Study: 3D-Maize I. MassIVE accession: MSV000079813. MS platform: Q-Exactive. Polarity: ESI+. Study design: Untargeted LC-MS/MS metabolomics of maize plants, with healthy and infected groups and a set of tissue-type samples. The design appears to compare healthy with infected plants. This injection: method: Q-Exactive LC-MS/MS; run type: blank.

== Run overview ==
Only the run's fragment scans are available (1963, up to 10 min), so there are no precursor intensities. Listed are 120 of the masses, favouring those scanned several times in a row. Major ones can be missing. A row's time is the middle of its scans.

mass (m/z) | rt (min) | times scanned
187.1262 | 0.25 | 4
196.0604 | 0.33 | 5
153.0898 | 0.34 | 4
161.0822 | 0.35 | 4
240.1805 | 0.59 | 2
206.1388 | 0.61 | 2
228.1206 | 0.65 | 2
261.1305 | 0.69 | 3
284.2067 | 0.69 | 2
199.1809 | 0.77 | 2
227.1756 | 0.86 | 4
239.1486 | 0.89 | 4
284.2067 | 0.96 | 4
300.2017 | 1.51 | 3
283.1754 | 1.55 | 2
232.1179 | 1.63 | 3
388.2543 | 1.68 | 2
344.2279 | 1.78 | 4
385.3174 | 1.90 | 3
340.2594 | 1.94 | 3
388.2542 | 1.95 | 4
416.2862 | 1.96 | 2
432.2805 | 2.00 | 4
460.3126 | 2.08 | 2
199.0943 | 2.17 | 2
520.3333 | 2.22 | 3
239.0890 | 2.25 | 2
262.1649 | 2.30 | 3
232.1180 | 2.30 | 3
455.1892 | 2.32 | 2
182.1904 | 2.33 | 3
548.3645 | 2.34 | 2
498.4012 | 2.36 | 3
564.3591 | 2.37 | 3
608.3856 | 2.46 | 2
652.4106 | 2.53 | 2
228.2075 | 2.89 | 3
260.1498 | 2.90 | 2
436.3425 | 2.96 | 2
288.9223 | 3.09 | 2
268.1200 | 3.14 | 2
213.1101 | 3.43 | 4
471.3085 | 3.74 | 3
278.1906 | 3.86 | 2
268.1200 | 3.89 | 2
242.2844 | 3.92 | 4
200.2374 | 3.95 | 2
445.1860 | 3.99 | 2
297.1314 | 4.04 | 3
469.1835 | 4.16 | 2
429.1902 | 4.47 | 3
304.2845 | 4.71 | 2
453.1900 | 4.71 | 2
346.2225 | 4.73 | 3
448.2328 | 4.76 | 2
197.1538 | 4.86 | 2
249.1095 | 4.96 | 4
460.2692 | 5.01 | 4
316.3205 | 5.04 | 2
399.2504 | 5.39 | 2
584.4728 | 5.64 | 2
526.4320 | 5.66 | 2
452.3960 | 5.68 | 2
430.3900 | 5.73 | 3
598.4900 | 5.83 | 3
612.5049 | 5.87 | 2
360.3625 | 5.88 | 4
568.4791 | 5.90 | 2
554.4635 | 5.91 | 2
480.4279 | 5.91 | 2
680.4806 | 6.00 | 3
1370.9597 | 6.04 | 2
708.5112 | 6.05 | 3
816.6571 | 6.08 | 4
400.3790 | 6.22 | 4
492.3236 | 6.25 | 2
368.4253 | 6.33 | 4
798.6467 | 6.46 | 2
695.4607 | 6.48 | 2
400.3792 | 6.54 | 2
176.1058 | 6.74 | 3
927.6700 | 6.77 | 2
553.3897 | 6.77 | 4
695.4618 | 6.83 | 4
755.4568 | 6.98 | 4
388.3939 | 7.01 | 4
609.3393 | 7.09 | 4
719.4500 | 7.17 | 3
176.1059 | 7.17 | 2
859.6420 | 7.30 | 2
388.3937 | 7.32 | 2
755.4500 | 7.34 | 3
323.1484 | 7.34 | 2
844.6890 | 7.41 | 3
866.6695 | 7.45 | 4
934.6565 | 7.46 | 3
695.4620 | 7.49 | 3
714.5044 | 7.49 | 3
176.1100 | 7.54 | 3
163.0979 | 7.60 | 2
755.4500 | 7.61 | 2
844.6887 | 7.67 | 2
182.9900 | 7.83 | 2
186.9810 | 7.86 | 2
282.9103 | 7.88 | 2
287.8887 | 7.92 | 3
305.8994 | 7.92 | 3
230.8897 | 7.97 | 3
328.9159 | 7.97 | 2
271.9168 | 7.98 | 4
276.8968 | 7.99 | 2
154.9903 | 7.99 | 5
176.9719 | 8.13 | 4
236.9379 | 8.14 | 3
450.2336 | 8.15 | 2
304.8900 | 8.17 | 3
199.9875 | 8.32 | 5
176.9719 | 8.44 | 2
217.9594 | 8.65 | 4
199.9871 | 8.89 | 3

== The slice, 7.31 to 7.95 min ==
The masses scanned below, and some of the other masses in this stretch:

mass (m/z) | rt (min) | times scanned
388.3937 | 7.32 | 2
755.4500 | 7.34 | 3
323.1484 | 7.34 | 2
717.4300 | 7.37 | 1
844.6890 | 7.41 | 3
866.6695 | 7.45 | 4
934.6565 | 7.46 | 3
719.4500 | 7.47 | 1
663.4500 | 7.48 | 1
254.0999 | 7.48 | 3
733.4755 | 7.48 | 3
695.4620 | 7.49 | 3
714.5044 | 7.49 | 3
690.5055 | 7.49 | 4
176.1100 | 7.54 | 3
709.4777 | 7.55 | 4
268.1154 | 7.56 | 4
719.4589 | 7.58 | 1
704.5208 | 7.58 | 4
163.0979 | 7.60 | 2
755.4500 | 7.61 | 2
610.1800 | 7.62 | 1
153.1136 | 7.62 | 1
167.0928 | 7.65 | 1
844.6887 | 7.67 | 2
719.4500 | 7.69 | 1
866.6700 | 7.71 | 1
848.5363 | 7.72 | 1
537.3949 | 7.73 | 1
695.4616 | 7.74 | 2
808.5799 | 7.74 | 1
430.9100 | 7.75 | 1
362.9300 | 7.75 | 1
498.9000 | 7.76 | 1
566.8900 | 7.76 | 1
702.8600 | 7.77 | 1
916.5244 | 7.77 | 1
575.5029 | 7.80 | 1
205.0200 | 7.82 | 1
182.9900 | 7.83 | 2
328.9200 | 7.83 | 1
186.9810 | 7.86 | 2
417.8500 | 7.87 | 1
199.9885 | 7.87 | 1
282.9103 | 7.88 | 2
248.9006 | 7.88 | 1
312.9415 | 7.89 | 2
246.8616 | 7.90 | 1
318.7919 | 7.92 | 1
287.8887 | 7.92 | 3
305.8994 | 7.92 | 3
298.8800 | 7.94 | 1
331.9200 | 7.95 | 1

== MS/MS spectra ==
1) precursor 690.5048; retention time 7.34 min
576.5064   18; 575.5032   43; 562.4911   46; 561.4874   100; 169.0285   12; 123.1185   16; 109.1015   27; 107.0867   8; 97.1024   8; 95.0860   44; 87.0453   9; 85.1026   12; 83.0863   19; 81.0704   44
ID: Likely formula C37H69O8P ([M+NH4]+, ion C37H73NO8P+). Confidence 0.83.
Fragment ions:
81.0704: C6H9+
83.0863: C6H11+
95.0860: C7H11+
97.1024: C7H13+
107.0867: C8H11+
109.1015: C8H13+
561.4874: C36H65O4+
Possible structures for C37H69O8P [M+NH4]+ (probability):
CCCCCC=CCC=CCCCCCCCC(=O)OC(COC(=O)CCCCCCCCCCCCCC)COP(=O)(O)OC: 0.26
CCCCCCC=CCCCCCCCC(=O)OCC(COP(=O)(O)OC)OC(=O)CCCCCCCC=CCCCCCCC: 0.05
not listed: 0.69

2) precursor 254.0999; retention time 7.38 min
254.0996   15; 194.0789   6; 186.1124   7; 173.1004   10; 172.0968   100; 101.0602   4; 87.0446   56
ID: [M+Na]+ of C10H17NO5; best candidate, uncertain: 2-[acetyl(2-acetyloxyethyl)amino]ethyl acetate, CC(=O)OCCN(CCOC(C)=O)C(C)=O. Confidence 0.65.
Fragment ions:
87.0446: C4H7O2+
101.0602: C5H9O2+
172.0968: C8H14NO3+
186.1124: C9H16NO3+
194.0789: C8H13NNaO3+
254.0996: precursor
Possible structures for C10H17NO5 [M+Na]+ (probability):
2-[acetyl(2-acetyloxyethyl)amino]ethyl acetate, CC(=O)OCCN(CCOC(C)=O)C(C)=O: 0.65
not listed: 0.35

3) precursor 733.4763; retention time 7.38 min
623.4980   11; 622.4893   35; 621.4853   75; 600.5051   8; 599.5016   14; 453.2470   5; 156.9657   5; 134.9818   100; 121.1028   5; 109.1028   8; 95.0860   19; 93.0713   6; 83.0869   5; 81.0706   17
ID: [M+Na]+ of C40H71O8P; a weak lead is CCCCCC=CCC=CCCCCCCCC(=O)OCC(COP(=O)(O)OC)OC(=O)CCCCCCCC=CCC=CCCCCC or something close to it. A better scan would help confirm this. Confidence 0.58.
Fragment ions:
81.0706: C6H9+
95.0860: C7H11+
134.9818: CH5NaO4P+
156.9657: C3H3NaO4P+
599.5016: C37H68NaO4+

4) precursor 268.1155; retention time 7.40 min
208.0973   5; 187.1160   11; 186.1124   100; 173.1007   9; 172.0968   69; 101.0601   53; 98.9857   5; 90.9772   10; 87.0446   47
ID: Likely formula C11H19NO5 ([M+Na]+, ion C11H19NNaO5+). This ion alone may not settle the call. Confidence 0.83.
Fragment ions:
87.0446: C4H7O2+
101.0601: C5H9O2+
172.0968: C8H14NO3+
186.1124: C9H16NO3+
208.0973: C11H14NO3+

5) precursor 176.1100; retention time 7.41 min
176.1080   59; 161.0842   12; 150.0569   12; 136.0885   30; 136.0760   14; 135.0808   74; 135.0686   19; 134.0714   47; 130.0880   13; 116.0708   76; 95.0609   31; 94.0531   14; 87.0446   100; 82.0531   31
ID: Ion formula probably C11H14NO+.

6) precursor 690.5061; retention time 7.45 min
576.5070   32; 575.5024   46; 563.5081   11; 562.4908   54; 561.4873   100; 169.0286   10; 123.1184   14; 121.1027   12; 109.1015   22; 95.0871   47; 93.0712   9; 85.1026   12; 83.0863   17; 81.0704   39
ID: Ion formula probably C37H73NO8P+.

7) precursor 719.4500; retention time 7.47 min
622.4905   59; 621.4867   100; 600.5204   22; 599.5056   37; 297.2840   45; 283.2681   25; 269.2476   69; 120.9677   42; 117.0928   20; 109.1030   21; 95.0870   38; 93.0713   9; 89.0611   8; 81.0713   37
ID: Ion formula probably C42H64NaO8+. Much of the strong signal is not assigned to this ion.

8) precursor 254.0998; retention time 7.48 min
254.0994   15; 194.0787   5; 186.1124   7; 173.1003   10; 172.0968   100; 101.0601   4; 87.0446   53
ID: [M+Na]+ of C10H17NO5; best candidate, uncertain: 2-[acetyl(2-acetyloxyethyl)amino]ethyl acetate, CC(=O)OCCN(CCOC(C)=O)C(C)=O. Confidence 0.65.
Fragment ions:
87.0446: C4H7O2+
101.0601: C5H9O2+
172.0968: C8H14NO3+
186.1124: C9H16NO3+
194.0787: C8H13NNaO3+
254.0994: precursor
Possible structures for C10H17NO5 [M+Na]+ (probability):
2-[acetyl(2-acetyloxyethyl)amino]ethyl acetate, CC(=O)OCCN(CCOC(C)=O)C(C)=O: 0.65
not listed: 0.35

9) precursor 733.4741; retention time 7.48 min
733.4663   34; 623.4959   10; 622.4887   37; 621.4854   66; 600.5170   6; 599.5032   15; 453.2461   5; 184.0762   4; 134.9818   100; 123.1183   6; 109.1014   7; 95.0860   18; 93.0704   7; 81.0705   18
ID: By mass alone: 109.1014 C8H13+, 95.0860 C7H11+, 93.0704 C7H9+, 81.0705 C6H9+. No formula scored well. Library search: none.

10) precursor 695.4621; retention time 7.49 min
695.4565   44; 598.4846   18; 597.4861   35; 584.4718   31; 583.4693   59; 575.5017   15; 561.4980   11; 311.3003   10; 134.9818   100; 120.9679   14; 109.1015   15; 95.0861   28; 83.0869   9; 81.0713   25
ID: Likely formula C37H69O8P ([M+Na]+, ion C37H69NaO8P+). Confidence 0.86. Class: Glycerophospholipids.
Fragment ions:
95.0861: C7H11+
109.1015: C8H13+
120.9679: C2H2O4P+
134.9818: CH5NaO4P+
575.5017: C35H68NaO4+
597.4861: C37H66NaO4+
695.4565: precursor
Possible structures for C37H69O8P [M+Na]+ (probability):
CCCCCC=CCC=CCCCCCCCC(=O)OC(COC(=O)CCCCCCCCCCCCCC)COP(=O)(O)OC: 0.07
CCCCCC=CCC=CCCCCCCCCCC(=O)OC(COC(=O)CCCCCCCCCCCC)COP(=O)(O)OC: 0.06
CCCCC=CCC=CCCCCCCCC(=O)OC(COC(=O)CCCCCCCCCCCCCCC)COP(=O)(O)OC: 0.05
CCCCC=CCCCCCCCC(=O)OCC(COP(=O)(O)OC)OC(=O)CCCCCCCC=CCCCCCCCCC: 0.03
not listed: 0.79

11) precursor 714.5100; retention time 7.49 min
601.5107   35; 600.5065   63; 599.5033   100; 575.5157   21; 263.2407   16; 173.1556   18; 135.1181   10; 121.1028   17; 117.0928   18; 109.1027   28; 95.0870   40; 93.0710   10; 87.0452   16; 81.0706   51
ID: Composition C39H73NO8P+; not identified further. A better scan would help confirm this.

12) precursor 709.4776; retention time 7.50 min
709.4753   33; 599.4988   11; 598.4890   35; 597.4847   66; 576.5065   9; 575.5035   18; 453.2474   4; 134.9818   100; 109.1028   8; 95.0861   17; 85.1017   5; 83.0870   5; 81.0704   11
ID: Likely formula C38H71O8P ([M+Na]+, ion C38H71NaO8P+). Confidence 0.98. Class: Glycerophospholipids.
Fragment ions:
81.0704: C6H9+
85.1017: C6H13+
95.0861: C7H11+
134.9818: CH5NaO4P+
709.4753: precursor
Possible structures for C38H71O8P [M+Na]+ (probability):
CCCCCC=CCC=CCCCCCCCC(=O)OC(COC(=O)CCCCCCCCCCCCCCC)COP(=O)(O)OC: 0.21
CCCC=CCC=CCCCCCCCC(=O)OC(COC(=O)CCCCCCCCCCCCCCCCC)COP(=O)(O)OC: 0.04
CCCCCC=CCC=CCCCCCCCCCC(=O)OC(COC(=O)CCCCCCCCCCCCC)COP(=O)(O)OC: 0.03
CCCCCCC=CCC=CCCCCCCCC(=O)OC(COC(=O)CCCCCCCCCCCCCC)COP(=O)(O)OC: 0.03
not listed: 0.69

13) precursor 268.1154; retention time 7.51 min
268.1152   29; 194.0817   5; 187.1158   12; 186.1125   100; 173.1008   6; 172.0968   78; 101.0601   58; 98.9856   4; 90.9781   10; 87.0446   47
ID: Likely formula C11H19NO5 ([M+Na]+, ion C11H19NNaO5+). Confidence 0.81. Class: Carboxylic acids and derivatives. This ion alone may not settle the call.
Fragment ions:
87.0446: C4H7O2+
101.0601: C5H9O2+
172.0968: C8H14NO3+
186.1125: C9H16NO3+
194.0817: C10H12NO3+
268.1152: precursor

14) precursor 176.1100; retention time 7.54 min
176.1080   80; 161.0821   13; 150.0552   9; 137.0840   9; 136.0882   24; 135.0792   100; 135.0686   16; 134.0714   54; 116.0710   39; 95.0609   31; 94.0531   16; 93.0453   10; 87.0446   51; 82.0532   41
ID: Likely formula C11H13NO ([M+H]+, ion C11H14NO+).

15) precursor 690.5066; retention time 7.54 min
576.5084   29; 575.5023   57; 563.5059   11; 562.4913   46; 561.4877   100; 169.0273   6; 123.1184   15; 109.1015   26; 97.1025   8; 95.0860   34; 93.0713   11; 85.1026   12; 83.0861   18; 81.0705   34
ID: Likely formula C37H69O8P ([M+NH4]+, ion C37H73NO8P+). Confidence 0.83.
Fragment ions:
81.0705: C6H9+
83.0861: C6H11+
95.0860: C7H11+
109.1015: C8H13+
169.0273: C4H10O5P+
561.4877: C36H65O4+
563.5059: C36H67O4+
Possible structures for C37H69O8P [M+NH4]+ (probability):
CCCCCC=CCC=CCCCCCCCC(=O)OC(COC(=O)CCCCCCCCCCCCCC)COP(=O)(O)OC: 0.26
CCCCCCC=CCCCCCCCC(=O)OCC(COP(=O)(O)OC)OC(=O)CCCCCCCC=CCCCCCCC: 0.05
not listed: 0.69

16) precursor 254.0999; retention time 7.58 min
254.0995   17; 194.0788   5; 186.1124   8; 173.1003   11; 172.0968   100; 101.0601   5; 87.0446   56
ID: [M+Na]+ of C10H17NO5; best candidate, uncertain: 2-[acetyl(2-acetyloxyethyl)amino]ethyl acetate, CC(=O)OCCN(CCOC(C)=O)C(C)=O. Confidence 0.65.
Fragment ions:
87.0446: C4H7O2+
101.0601: C5H9O2+
172.0968: C8H14NO3+
186.1124: C9H16NO3+
194.0788: C8H13NNaO3+
254.0995: precursor
Possible structures for C10H17NO5 [M+Na]+ (probability):
2-[acetyl(2-acetyloxyethyl)amino]ethyl acetate, CC(=O)OCCN(CCOC(C)=O)C(C)=O: 0.65
not listed: 0.35

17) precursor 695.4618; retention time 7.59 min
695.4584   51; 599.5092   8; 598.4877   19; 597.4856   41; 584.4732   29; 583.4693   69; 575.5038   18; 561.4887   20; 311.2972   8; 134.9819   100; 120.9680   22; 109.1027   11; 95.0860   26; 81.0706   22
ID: Neutral losses: H3PO4 to 597.4856. By mass alone: 95.0860 C7H11+, 81.0706 C6H9+. No formula scored well. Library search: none.

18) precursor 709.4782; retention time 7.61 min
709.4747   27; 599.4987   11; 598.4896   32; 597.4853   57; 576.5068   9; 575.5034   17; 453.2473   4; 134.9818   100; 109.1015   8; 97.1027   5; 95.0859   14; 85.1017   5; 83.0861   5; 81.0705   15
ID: Likely formula C38H71O8P ([M+Na]+, ion C38H71NaO8P+). Confidence 0.98. Class: Glycerophospholipids.
Fragment ions:
81.0705: C6H9+
83.0861: C6H11+
85.1017: C6H13+
95.0859: C7H11+
109.1015: C8H13+
134.9818: CH5NaO4P+
709.4747: precursor
Possible structures for C38H71O8P [M+Na]+ (probability):
CCCCCC=CCC=CCCCCCCCC(=O)OC(COC(=O)CCCCCCCCCCCCCCC)COP(=O)(O)OC: 0.21
CCCC=CCC=CCCCCCCCC(=O)OC(COC(=O)CCCCCCCCCCCCCCCCC)COP(=O)(O)OC: 0.04
CCCCCC=CCC=CCCCCCCCCCC(=O)OC(COC(=O)CCCCCCCCCCCCC)COP(=O)(O)OC: 0.03
CCCCCCC=CCC=CCCCCCCCC(=O)OC(COC(=O)CCCCCCCCCCCCCC)COP(=O)(O)OC: 0.03
not listed: 0.69

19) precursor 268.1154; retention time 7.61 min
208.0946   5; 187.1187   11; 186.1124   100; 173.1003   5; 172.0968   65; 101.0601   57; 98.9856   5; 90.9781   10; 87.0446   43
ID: Likely formula C11H19NO5 ([M+Na]+, ion C11H19NNaO5+). This ion alone may not settle the call. Confidence 0.82.
Fragment ions:
87.0446: C4H7O2+
101.0601: C5H9O2+
172.0968: C8H14NO3+
186.1124: C9H16NO3+
208.0946: C9H15NNaO3+

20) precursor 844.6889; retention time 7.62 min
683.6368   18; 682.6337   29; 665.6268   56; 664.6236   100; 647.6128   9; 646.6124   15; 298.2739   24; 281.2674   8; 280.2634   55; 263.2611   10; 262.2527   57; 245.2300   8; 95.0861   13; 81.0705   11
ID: Tentatively the lipid HexCer 42:1;O4 (C48H93NO10, [M+H]+). Confidence 0.61.
Fragment ions:
81.0705: C6H9+
95.0861: C7H11+
262.2527: C18H32N+
280.2634: C18H34NO+
298.2739: C18H36NO2+
647.6128: C46H79O+
664.6236: C42H82NO4+
665.6268: C46H81O2+
683.6368: C46H83O3+

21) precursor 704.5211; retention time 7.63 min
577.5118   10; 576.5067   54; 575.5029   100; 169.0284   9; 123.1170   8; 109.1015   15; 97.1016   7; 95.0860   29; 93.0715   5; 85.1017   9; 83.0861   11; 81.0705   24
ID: Composition C38H75NO8P+; not identified further. Confidence 0.97.
Fragment ions:
81.0705: C6H9+
83.0861: C6H11+
85.1017: C6H13+
95.0860: C7H11+
97.1016: C7H13+
109.1015: C8H13+
123.1170: C9H15+

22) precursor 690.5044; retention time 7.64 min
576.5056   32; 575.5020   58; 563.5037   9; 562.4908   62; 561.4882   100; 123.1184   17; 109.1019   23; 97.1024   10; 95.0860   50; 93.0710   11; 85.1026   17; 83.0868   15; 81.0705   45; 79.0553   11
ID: Likely formula C37H69O8P ([M+NH4]+, ion C37H73NO8P+). Confidence 0.83.
Fragment ions:
79.0553: C6H7+
81.0705: C6H9+
93.0710: C7H9+
95.0860: C7H11+
97.1024: C7H13+
109.1019: C8H13+
561.4882: C36H65O4+
563.5037: C36H67O4+
Possible structures for C37H69O8P [M+NH4]+ (probability):
CCCCCC=CCC=CCCCCCCCC(=O)OC(COC(=O)CCCCCCCCCCCCCC)COP(=O)(O)OC: 0.26
CCCCCCC=CCCCCCCCC(=O)OCC(COP(=O)(O)OC)OC(=O)CCCCCCCC=CCCCCCCC: 0.05
not listed: 0.69

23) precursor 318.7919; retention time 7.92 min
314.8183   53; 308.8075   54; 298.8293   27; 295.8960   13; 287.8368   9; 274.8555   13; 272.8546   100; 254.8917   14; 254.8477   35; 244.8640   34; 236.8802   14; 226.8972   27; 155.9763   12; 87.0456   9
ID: Reads as inorganic or metal-containing ion. Confidence 0.80.

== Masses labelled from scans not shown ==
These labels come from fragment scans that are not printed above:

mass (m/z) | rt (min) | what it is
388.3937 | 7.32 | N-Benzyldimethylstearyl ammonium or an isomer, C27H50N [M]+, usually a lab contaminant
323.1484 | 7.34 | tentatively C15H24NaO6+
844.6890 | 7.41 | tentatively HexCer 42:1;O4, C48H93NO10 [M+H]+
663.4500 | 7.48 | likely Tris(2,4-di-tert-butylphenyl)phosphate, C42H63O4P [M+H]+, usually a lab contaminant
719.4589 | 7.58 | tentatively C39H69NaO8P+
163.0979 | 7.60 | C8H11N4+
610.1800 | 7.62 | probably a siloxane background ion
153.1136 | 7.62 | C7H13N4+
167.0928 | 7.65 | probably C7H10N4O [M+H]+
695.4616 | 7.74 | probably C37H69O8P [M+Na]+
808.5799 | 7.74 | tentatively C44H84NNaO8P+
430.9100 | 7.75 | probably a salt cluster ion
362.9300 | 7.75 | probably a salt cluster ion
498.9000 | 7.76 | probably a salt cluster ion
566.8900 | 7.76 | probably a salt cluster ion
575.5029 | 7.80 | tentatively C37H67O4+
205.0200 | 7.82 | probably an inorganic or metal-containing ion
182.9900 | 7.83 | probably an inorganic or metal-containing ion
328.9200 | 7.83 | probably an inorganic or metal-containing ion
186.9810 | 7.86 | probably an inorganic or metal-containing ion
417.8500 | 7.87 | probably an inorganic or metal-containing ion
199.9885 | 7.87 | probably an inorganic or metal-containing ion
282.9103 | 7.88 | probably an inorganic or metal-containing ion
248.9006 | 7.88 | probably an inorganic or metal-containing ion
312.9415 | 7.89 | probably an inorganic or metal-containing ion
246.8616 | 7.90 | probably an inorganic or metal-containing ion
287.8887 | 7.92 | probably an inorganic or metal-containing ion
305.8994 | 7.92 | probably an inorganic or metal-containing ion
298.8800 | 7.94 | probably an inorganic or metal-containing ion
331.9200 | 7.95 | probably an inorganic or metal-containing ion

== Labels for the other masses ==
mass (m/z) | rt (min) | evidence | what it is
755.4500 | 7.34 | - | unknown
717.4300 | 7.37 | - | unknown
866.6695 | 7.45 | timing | probably [M+Na]+ of the molecule that gives 844.6890 (tentatively HexCer 42:1;O4)
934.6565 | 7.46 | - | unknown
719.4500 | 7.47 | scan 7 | tentatively C42H64NaO8+ (the spectrum may be mixed)
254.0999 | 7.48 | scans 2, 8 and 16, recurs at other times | tentatively 2-[acetyl(2-acetyloxyethyl)amino]ethyl acetate, C10H17NO5 [M+Na]+, usually a lab contaminant (perhaps background, or a peak's tail)
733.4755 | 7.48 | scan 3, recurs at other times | tentatively CCCCCC=CCC=CCCCCCCCC(=O)OCC(COP(=O)(O)OC)OC(=O)CCCCCCCC=CCC=CCCCCC or an isomer, C40H71O8P [M+Na]+ (perhaps background, or a peak's tail)
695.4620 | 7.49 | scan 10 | probably C37H69O8P [M+Na]+
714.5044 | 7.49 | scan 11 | probably C39H73NO8P+
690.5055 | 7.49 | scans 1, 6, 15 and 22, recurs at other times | probably C37H69O8P [M+NH4]+ (perhaps background, or a peak's tail)
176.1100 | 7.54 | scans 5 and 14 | probably C11H13NO [M+H]+
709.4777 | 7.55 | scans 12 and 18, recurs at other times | probably C38H71O8P [M+Na]+ (perhaps background, or a peak's tail)
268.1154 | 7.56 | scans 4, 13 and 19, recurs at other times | probably C11H19NO5 [M+Na]+ (perhaps background, or a peak's tail)
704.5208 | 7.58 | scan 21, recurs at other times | C38H75NO8P+ (perhaps background, or a peak's tail)
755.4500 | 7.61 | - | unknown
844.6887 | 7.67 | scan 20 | tentatively HexCer 42:1;O4, C48H93NO10 [M+H]+
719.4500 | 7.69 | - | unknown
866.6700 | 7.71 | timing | probably [M+Na]+ of the molecule that gives 844.6887 (tentatively HexCer 42:1;O4)
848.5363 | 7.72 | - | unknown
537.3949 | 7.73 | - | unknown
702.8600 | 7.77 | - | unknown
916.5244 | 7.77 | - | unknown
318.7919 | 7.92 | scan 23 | probably an inorganic or metal-containing ion

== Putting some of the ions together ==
- At 7.41 min, 2 masses probably come from one molecule, tentatively HexCer 42:1;O4 (C48H93NO10): 844.6890 [M+H]+ and 866.6695 [M+Na]+.
- At 7.67 min, 2 masses probably come from one molecule, tentatively HexCer 42:1;O4 (C48H93NO10): 844.6887 [M+H]+ and 866.6700 [M+Na]+.